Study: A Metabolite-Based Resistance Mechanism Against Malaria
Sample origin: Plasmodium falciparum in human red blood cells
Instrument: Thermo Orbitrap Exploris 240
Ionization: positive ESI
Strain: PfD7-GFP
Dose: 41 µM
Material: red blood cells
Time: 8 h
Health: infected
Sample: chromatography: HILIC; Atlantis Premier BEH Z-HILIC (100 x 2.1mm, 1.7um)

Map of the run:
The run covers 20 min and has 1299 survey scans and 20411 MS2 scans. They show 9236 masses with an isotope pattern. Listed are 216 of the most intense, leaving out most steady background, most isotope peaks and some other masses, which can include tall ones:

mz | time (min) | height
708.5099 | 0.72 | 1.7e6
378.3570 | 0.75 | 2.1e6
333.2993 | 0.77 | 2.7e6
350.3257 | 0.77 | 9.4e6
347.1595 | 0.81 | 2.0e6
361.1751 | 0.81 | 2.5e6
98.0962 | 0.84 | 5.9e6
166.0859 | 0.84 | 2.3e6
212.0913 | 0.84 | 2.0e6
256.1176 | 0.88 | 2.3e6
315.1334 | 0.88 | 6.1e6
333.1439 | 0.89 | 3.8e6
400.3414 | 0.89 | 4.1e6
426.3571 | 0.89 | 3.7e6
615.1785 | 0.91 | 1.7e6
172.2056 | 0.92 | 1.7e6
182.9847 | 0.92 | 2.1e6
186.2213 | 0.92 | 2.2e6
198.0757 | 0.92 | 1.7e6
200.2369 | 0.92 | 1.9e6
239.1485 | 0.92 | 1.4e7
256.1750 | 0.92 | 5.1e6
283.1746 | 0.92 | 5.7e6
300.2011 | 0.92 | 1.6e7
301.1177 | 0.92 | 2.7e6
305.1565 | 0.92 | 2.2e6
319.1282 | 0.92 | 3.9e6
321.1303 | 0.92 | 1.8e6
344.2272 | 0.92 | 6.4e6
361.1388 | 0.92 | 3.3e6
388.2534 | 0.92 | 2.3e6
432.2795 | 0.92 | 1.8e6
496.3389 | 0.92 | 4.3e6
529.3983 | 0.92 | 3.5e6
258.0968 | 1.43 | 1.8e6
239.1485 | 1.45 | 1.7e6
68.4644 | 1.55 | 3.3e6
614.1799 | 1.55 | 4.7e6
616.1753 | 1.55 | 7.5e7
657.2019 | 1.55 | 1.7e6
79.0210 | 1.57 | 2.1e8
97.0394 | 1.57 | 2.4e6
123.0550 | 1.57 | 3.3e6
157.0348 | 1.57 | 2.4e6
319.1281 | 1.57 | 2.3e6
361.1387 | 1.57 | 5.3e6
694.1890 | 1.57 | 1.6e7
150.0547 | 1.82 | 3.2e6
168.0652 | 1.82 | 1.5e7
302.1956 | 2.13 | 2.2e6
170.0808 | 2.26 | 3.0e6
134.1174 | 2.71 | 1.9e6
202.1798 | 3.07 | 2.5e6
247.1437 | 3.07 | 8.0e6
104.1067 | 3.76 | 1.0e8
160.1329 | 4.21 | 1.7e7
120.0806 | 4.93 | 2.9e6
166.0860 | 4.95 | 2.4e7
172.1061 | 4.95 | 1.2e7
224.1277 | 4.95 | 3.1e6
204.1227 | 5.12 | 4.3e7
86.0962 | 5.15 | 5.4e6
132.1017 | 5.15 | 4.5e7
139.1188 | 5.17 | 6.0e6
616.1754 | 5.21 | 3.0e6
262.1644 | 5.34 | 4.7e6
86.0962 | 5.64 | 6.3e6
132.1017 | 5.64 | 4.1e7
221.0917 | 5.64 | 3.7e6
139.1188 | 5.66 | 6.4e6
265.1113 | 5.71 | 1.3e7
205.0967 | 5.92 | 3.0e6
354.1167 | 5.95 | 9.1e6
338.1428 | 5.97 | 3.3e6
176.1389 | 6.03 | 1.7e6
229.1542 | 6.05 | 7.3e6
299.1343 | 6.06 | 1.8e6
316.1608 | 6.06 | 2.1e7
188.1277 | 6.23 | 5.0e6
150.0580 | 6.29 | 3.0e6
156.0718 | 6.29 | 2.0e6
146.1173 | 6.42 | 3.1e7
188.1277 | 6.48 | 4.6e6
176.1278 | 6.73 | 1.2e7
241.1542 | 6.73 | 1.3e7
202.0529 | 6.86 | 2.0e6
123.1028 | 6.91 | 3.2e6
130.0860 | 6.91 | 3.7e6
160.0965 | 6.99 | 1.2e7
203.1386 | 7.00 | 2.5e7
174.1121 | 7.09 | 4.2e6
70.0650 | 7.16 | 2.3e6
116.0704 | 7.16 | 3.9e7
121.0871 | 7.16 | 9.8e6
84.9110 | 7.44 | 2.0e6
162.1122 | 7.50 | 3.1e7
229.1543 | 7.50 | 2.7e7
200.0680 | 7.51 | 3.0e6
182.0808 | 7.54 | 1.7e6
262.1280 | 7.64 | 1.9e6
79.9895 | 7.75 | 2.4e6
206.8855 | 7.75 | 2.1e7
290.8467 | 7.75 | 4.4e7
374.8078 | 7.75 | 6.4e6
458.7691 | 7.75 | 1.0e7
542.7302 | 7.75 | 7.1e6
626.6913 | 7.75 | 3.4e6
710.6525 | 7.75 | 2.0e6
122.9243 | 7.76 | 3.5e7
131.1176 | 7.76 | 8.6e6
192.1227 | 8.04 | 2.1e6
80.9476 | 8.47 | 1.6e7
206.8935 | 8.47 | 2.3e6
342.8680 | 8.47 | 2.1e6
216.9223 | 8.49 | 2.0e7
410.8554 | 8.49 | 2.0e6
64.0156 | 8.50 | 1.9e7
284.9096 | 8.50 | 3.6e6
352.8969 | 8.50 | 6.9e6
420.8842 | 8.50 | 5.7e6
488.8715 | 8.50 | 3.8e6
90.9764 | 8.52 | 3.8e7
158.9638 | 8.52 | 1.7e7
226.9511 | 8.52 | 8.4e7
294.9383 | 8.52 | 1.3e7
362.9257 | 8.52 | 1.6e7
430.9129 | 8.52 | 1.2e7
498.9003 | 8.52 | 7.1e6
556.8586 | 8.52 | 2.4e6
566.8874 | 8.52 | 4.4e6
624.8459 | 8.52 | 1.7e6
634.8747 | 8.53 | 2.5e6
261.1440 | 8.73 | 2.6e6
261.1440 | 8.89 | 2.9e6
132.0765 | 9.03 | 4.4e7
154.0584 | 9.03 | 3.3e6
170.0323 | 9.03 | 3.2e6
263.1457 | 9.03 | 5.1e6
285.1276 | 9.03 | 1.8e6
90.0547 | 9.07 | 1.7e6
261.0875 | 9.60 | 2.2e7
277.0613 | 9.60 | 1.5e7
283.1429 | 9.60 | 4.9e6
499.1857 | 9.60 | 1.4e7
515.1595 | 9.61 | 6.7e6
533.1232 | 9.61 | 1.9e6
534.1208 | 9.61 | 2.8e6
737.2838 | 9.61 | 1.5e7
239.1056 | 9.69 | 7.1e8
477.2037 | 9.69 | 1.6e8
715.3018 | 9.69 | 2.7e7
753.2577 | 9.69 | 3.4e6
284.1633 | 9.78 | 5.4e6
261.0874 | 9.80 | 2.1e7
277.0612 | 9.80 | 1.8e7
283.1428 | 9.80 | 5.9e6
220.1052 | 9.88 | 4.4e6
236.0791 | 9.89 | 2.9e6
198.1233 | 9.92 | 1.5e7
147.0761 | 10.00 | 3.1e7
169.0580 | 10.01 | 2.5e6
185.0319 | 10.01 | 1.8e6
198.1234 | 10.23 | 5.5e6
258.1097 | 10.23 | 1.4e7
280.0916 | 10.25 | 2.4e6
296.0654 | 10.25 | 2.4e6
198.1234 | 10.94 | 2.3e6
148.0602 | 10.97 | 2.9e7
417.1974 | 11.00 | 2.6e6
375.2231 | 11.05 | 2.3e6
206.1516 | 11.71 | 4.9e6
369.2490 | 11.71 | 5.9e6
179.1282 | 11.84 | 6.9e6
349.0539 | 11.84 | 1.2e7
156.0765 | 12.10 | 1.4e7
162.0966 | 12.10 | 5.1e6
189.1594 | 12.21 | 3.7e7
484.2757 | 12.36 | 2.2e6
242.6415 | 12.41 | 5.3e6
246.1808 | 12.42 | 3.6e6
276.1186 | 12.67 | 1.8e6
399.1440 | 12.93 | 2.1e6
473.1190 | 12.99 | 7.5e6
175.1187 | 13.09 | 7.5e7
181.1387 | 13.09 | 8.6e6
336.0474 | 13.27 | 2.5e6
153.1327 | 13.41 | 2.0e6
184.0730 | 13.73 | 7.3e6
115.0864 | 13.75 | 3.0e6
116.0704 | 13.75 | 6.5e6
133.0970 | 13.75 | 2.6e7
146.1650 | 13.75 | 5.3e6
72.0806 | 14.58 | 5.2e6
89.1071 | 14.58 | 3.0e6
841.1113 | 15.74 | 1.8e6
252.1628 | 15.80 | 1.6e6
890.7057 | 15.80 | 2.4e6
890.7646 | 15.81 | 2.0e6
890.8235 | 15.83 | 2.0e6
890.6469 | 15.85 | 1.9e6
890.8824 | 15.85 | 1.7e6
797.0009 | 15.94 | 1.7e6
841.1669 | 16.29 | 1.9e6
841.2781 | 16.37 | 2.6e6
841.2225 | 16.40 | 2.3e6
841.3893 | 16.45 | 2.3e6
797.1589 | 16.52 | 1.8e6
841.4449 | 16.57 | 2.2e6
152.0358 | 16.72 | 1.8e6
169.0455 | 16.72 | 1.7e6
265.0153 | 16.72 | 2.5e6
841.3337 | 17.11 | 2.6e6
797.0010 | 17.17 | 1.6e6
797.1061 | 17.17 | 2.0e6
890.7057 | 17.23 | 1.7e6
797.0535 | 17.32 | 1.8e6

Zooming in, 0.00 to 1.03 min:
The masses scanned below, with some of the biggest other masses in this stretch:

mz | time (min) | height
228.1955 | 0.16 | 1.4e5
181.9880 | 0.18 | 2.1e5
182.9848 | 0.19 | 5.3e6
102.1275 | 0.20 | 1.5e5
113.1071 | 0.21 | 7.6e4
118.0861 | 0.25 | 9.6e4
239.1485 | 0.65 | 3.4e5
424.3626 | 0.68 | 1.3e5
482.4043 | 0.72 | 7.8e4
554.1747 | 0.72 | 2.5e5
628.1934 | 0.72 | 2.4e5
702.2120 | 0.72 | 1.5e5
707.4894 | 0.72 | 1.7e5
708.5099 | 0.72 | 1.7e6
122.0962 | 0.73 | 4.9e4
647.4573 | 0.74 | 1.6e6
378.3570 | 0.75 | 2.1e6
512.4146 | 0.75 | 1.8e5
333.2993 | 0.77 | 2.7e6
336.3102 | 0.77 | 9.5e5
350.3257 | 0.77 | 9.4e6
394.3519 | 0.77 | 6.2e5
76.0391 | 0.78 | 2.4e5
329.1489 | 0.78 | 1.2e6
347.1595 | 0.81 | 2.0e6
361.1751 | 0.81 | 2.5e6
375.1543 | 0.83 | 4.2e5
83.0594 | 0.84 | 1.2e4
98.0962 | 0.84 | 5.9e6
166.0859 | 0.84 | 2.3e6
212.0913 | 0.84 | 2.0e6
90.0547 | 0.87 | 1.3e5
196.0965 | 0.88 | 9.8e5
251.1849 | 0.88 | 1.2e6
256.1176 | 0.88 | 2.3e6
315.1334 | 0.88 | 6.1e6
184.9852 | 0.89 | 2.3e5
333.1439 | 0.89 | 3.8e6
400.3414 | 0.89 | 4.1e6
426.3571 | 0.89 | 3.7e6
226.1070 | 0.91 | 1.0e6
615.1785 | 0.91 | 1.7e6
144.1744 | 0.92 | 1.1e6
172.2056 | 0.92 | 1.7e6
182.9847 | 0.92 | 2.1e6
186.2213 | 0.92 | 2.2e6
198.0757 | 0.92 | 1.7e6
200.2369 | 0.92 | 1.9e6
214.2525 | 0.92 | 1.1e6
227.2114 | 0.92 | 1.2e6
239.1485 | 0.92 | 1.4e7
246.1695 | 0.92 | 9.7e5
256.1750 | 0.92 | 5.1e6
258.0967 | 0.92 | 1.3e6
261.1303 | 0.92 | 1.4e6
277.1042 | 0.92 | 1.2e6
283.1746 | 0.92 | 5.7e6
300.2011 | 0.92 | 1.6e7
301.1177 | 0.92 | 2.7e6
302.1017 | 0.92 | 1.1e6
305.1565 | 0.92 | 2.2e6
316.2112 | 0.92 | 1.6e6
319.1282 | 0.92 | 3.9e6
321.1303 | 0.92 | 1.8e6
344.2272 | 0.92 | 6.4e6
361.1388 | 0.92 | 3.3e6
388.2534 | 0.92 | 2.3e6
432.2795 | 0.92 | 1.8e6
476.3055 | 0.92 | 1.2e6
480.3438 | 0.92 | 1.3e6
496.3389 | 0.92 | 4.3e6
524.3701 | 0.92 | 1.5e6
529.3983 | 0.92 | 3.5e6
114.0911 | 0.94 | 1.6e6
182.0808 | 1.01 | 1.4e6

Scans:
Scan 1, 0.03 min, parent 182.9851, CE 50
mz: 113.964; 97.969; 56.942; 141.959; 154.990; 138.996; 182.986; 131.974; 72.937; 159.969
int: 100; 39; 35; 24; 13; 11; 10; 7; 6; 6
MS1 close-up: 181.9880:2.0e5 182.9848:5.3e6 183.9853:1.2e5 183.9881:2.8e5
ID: Likely inorganic or metal-containing ion. Confidence 0.80.

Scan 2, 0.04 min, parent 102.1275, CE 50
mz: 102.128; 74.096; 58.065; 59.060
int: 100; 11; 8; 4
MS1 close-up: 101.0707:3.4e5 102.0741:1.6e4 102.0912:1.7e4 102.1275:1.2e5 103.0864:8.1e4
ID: [M+H]+ of C6H15N; best candidate, uncertain: Triethylamine, CCN(CC)CC. Confidence 0.61.
Fragment ions:
m/z 102.128 C6H16N+ precursor
m/z 74.096 C4H12N+ loss of C2H4
m/z 58.065 C3H8N+ loss of C3H8
Structure candidates for C6H15N [M+H]+, most likely first:
Triethylamine, CCN(CC)CC, p=0.61
hexylamine, CCCCCCN, p=0.03
other, p=0.36

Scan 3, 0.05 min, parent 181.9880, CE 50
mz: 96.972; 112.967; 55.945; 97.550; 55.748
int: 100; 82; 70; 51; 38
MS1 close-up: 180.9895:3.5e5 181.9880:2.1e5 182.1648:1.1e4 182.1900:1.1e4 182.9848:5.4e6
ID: Likely inorganic or metal-containing ion. Confidence 0.80.

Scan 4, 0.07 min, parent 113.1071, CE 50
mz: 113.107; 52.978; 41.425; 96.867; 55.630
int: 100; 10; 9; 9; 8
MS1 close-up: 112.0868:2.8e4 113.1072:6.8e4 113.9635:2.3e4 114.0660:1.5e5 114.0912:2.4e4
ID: Composition C6H13N2+; not identified further. This scan alone may not settle the call.

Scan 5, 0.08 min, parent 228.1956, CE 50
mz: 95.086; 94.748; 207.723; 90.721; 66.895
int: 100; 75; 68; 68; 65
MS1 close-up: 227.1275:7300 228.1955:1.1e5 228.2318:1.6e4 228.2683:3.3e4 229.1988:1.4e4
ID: Composition C13H26NO2+; not identified further. This scan alone may not settle the call. Some main peaks are unassigned, so the spectrum may be mixed.

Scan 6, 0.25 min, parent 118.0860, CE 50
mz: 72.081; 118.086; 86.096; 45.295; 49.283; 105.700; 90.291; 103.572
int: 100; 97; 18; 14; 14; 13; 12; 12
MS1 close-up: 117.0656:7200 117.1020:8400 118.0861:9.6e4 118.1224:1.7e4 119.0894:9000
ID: Composition C5H12NO2+; not identified further. This scan alone may not settle the call. Confidence 0.98.
Fragment ions:
m/z 118.086 C5H12NO2+ precursor
m/z 72.081 C4H10N+ loss of CH2O2

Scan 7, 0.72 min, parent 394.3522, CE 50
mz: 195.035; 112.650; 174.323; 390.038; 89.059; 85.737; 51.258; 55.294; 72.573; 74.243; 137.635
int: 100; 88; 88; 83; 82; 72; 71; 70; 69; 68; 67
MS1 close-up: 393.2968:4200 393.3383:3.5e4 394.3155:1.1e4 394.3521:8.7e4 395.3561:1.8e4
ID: Composition C21H48NO5+; not identified further. This scan alone may not settle the call. Some main peaks are unassigned, so the spectrum may be mixed.

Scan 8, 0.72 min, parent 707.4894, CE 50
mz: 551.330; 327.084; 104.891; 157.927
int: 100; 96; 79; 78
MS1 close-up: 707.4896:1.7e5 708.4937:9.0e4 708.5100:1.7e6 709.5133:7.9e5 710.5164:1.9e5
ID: Tentative composition C35H72NaO12+. This ion alone may not settle the call. Some main peaks are unassigned, so the spectrum may be mixed.

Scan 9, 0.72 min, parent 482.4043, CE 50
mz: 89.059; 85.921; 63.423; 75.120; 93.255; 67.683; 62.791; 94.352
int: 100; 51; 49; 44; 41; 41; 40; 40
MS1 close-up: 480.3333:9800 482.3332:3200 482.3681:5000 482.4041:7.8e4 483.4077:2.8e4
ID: Composition C25H56NO7+; not identified further. This scan alone may not settle the call. Some main peaks are unassigned, so the spectrum may be mixed.

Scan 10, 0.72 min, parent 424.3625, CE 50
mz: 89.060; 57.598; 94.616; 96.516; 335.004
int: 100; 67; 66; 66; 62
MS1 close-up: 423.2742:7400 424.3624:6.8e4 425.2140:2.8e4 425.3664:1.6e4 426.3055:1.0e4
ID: Composition C22H50NO6+; not identified further. This scan alone may not settle the call. Some main peaks are unassigned, so the spectrum may be mixed.

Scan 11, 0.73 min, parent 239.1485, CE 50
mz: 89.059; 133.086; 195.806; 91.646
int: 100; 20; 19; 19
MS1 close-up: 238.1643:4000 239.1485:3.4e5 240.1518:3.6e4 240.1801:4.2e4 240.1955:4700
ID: Likely formula C10H22O6 ([M+H]+, ion C10H23O6+). Confidence 0.73.
Fragment ions:
m/z 133.086 C6H13O3+ loss of C4H10O3
m/z 89.059 C4H9O2+ loss of C6H14O4
Structure candidates for C10H22O6 [M+H]+, most likely first:
pentaethylene glycol, OCCOCCOCCOCCOCCO, p=0.46
other, p=0.54

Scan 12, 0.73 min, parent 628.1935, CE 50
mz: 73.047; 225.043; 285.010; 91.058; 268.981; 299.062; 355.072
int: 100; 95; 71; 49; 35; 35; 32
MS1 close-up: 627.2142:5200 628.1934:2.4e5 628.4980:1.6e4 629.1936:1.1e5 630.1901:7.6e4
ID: Likely siloxane background ion. Confidence 0.95.

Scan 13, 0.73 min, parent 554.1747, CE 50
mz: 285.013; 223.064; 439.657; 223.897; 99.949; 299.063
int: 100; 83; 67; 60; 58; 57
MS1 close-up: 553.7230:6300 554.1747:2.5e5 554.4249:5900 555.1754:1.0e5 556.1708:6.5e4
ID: Likely siloxane background ion. This scan alone may not settle the call. Confidence 0.93.

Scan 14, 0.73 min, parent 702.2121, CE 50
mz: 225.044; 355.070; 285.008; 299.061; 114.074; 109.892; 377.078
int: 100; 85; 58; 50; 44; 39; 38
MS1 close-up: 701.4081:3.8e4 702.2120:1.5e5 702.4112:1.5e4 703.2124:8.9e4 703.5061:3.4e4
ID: Likely siloxane background ion. Confidence 0.95.

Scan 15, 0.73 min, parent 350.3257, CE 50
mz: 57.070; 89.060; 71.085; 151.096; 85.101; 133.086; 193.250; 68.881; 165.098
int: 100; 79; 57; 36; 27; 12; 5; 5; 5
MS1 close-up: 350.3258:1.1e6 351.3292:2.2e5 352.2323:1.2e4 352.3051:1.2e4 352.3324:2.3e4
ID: Tentatively 2-[2-(2-tridecoxyethoxy)ethoxy]ethanol, CCCCCCCCCCCCCOCCOCCOCCO or a related isomer (C19H40O4, [M+NH4]+). Confidence 0.57.
Fragment ions:
m/z 151.096 C6H15O4+ loss of C13H29N
m/z 85.101 C6H13+
m/z 71.085 C5H11+
m/z 57.070 C4H9+

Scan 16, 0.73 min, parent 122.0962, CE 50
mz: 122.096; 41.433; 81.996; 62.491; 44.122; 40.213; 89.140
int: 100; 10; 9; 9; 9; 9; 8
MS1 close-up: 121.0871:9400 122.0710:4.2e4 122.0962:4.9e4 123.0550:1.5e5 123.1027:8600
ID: Composition C8H12N+; not identified further. This scan alone may not settle the call. The spectrum may be mixed.

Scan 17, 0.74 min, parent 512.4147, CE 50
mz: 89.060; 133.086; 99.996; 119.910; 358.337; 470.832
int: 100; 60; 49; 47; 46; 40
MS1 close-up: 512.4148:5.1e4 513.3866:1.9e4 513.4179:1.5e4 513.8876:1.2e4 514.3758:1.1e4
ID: Tentative composition C26H58NO8+.

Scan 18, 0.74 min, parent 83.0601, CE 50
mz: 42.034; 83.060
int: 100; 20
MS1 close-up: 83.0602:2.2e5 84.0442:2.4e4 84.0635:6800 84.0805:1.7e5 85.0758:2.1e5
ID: Composition C4H7N2+; not identified further. This scan alone may not settle the call. Confidence 0.98.
Fragment ions:
m/z 83.060 C4H7N2+ precursor
m/z 42.034 C2H4N+ loss of C2H3N

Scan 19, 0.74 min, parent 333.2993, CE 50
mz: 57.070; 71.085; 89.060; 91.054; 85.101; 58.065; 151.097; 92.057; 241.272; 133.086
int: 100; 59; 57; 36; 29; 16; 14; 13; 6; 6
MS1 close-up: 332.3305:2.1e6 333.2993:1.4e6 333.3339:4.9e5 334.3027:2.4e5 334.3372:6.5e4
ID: Elutes with scan 15, and together they fit one molecule, C19H40O4, as [M+NH4]+ there and [M+H]+ here. Tentatively 2-[2-(2-tridecoxyethoxy)ethoxy]ethanol, CCCCCCCCCCCCCOCCOCCOCCO or a related isomer (C19H40O4, [M+H]+). Confidence 0.57.
Fragment ions:
m/z 151.097 C6H15O4+ loss of C13H26
m/z 91.054 C7H7+
m/z 85.101 C6H13+
m/z 71.085 C5H11+
m/z 57.070 C4H9+

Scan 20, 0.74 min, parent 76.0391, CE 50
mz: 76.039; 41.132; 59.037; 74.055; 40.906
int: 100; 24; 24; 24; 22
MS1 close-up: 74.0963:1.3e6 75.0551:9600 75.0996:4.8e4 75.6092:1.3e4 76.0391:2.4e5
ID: Likely formula C2H5NO2 ([M+H]+, ion C2H6NO2+).

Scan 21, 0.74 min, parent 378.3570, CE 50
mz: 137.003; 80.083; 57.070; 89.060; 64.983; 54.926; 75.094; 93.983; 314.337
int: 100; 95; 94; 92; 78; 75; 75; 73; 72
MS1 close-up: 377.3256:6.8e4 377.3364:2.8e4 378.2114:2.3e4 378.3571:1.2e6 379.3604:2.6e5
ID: Composition C21H48NO4+; not identified further. This scan alone may not settle the call. Some main peaks are unassigned, so the spectrum may be mixed.

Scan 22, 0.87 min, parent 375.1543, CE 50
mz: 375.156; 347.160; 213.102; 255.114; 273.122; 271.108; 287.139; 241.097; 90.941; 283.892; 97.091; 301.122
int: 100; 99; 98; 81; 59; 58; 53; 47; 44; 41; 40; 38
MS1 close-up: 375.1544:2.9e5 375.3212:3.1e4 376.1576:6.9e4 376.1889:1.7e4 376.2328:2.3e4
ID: Tentative composition C19H23N2O6+. Confidence 0.76.
Fragment ions:
m/z 375.156 C19H23N2O6+ precursor
m/z 347.160 C18H23N2O5+ loss of CO
m/z 287.139 C16H19N2O3+ loss of C3H4O3
m/z 273.122 C15H17N2O3+ loss of C4H6O3
m/z 271.108 C15H15N2O3+ loss of C4H8O3
m/z 241.097 C14H13N2O2+ loss of C5H10O4
m/z 213.102 C13H13N2O+ loss of C6H10O5

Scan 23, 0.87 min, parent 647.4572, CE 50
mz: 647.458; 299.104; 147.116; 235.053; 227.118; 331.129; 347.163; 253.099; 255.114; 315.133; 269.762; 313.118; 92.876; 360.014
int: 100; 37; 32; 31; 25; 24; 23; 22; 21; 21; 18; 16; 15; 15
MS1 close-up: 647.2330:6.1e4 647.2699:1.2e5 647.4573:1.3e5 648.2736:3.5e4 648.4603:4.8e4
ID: Tentative composition C42H64O3P+. This scan alone may not settle the call. The spectrum may be mixed.

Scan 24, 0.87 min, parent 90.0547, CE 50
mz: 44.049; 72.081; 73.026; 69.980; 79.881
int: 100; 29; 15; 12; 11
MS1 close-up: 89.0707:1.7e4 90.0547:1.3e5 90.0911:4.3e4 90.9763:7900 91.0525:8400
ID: Likely formula C3H7NO2 ([M+H]+, ion C3H8NO2+). Confidence 0.82.
Fragment ions:
m/z 44.049 C2H6N+ loss of CH2O2
Structure candidates for C3H7NO2 [M+H]+, most likely first:
beta-Alanine, NCCC(=O)O, p=0.37
other, p=0.63

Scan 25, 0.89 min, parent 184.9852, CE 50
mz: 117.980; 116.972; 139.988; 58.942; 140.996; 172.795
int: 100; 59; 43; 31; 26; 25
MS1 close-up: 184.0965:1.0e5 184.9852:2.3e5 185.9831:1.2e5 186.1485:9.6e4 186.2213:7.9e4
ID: Likely inorganic or metal-containing ion. Confidence 0.80.

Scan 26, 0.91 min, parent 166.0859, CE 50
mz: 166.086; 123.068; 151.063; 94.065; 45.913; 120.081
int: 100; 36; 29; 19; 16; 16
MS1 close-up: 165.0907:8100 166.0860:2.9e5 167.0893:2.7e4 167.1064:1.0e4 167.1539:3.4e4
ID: Likely formula C9H11NO2 ([M+H]+, ion C9H12NO2+). Confidence 0.76.
Fragment ions:
m/z 166.086 C9H12NO2+ precursor
m/z 151.063 C8H9NO2+•
m/z 123.068 C7H9NO+•
m/z 120.081 C8H10N+ loss of CH2O2
m/z 94.065 C6H8N+ loss of C3H4O2

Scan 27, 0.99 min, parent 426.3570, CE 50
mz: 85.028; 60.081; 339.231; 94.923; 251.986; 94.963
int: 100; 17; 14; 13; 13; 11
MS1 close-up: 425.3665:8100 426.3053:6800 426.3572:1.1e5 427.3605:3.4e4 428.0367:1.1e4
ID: Tentative composition C25H48NO4+. Confidence 0.84. Class: Fatty Acyls.
Fragment ions:
m/z 85.028 C4H5O2+
m/z 60.081 C3H10N+

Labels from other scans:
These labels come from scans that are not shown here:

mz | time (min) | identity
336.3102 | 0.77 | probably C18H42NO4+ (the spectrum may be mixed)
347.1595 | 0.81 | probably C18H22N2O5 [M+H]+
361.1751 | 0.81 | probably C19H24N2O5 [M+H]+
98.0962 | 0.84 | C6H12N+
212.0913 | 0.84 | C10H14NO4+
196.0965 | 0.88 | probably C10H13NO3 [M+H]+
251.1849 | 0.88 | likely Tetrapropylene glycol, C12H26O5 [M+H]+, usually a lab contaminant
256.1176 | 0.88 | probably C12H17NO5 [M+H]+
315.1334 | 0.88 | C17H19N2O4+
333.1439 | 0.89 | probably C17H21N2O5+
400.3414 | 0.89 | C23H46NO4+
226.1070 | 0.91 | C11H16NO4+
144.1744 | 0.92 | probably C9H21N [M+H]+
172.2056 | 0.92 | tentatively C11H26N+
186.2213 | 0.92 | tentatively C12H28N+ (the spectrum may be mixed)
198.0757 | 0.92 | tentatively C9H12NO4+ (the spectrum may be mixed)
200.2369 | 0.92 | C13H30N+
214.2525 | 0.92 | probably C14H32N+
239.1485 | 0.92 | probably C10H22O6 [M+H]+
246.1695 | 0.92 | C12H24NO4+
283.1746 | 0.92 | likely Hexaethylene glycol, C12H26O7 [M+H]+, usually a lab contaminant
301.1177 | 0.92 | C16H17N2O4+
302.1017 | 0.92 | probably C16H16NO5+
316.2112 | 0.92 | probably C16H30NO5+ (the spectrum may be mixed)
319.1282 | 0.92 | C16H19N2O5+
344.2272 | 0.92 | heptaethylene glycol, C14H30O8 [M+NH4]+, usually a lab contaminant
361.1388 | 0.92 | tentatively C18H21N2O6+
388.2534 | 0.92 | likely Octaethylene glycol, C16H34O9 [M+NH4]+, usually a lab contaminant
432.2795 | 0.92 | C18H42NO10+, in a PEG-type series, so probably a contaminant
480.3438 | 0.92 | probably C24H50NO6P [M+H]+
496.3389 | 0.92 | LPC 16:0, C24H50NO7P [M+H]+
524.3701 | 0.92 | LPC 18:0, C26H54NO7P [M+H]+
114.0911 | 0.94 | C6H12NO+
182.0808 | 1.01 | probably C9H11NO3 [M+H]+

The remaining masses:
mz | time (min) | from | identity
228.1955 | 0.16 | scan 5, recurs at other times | probably C13H26NO2+ (the spectrum may be mixed) (perhaps background, or a peak's tail)
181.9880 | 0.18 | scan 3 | probably an inorganic or metal-containing ion
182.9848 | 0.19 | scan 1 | probably an inorganic or metal-containing ion
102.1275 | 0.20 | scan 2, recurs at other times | tentatively Triethylamine, C6H15N [M+H]+, usually a lab contaminant (perhaps background, or a peak's tail)
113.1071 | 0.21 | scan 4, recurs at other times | probably C6H13N2+ (perhaps background, or a peak's tail)
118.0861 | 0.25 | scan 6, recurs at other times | probably C5H12NO2+ (perhaps background, or a peak's tail)
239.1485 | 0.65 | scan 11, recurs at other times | probably C10H22O6 [M+H]+ (perhaps background, or a peak's tail)
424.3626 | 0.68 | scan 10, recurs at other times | probably C22H50NO6+ (the spectrum may be mixed) (perhaps background, or a peak's tail)
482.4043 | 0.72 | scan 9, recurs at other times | probably C25H56NO7+ (the spectrum may be mixed) (perhaps background, or a peak's tail)
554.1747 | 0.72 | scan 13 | probably a siloxane background ion
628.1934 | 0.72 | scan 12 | probably a siloxane background ion
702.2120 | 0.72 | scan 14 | probably a siloxane background ion
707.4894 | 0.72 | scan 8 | tentatively C35H72NaO12+ (the spectrum may be mixed)
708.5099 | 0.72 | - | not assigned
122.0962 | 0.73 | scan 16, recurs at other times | probably C8H12N+ (the spectrum may be mixed) (perhaps background, or a peak's tail)
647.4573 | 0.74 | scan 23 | tentatively C42H64O3P+ (the spectrum may be mixed)
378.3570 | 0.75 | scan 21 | probably C21H48NO4+ (the spectrum may be mixed)
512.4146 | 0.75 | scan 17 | tentatively C26H58NO8+
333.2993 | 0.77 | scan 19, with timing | probably [M+H]+ of the molecule that gives 350.3257 (tentatively 2-[2-(2-tridecoxyethoxy)ethoxy]ethanol or an isomer), usually a lab contaminant
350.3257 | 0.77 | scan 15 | tentatively 2-[2-(2-tridecoxyethoxy)ethoxy]ethanol or an isomer, C19H40O4 [M+NH4]+, usually a lab contaminant
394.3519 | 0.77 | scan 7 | probably C21H48NO5+ (the spectrum may be mixed)
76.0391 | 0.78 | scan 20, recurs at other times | probably C2H5NO2 [M+H]+ (perhaps background, or a peak's tail)
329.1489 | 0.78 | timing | probably [M+H-H2O]+ of the molecule that gives 347.1595 (C18H22N2O5)
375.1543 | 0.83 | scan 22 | tentatively C19H23N2O6+
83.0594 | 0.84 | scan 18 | probably C4H7N2+
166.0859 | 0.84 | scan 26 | probably C9H11NO2 [M+H]+
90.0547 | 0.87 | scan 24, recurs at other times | probably C3H7NO2 [M+H]+ (perhaps background, or a peak's tail)
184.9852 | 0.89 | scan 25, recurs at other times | probably an inorganic or metal-containing ion (perhaps background, or a peak's tail)
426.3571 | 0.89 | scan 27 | tentatively C25H48NO4+
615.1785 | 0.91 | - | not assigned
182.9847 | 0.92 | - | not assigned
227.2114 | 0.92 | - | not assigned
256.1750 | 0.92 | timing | probably [M+NH4]+ of the molecule that gives 239.1485 (C10H22O6)
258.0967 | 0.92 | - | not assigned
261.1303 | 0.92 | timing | probably [M+Na]+ of the molecule that gives 239.1485 (C10H22O6)
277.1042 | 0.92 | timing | probably [M+K]+ of the molecule that gives 239.1485 (C10H22O6)
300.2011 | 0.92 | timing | probably [M+NH4]+ of the molecule that gives 283.1746 (likely Hexaethylene glycol), usually a lab contaminant
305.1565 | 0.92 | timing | probably [M+Na]+ of the molecule that gives 283.1746 (likely Hexaethylene glycol), usually a lab contaminant
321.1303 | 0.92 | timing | probably [M+K]+ of the molecule that gives 283.1746 (likely Hexaethylene glycol), usually a lab contaminant
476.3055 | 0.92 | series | likely an ethoxylated polymer, one of a series 44.026 Da apart in neutral mass
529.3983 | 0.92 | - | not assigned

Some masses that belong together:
- At 0.77 min, 2 masses probably come from one molecule, tentatively 2-[2-(2-tridecoxyethoxy)ethoxy]ethanol or an isomer (C19H40O4), usually a lab contaminant: 350.3257 [M+NH4]+ and 333.2993 [M+H]+.
- At 0.81 min, 2 masses probably come from one molecule, C18H22N2O5: 347.1595 [M+H]+ and 329.1489 [M+H-H2O]+.
- At 0.92 min, 4 masses probably come from one molecule, likely Hexaethylene glycol (C12H26O7), usually a lab contaminant: 283.1746 [M+H]+, 305.1565 [M+Na]+, 300.2011 [M+NH4]+ and 321.1303 [M+K]+.
- At 0.92 min, 4 masses probably come from one molecule, C10H22O6: 239.1485 [M+H]+, 261.1303 [M+Na]+, 256.1750 [M+NH4]+ and 277.1042 [M+K]+.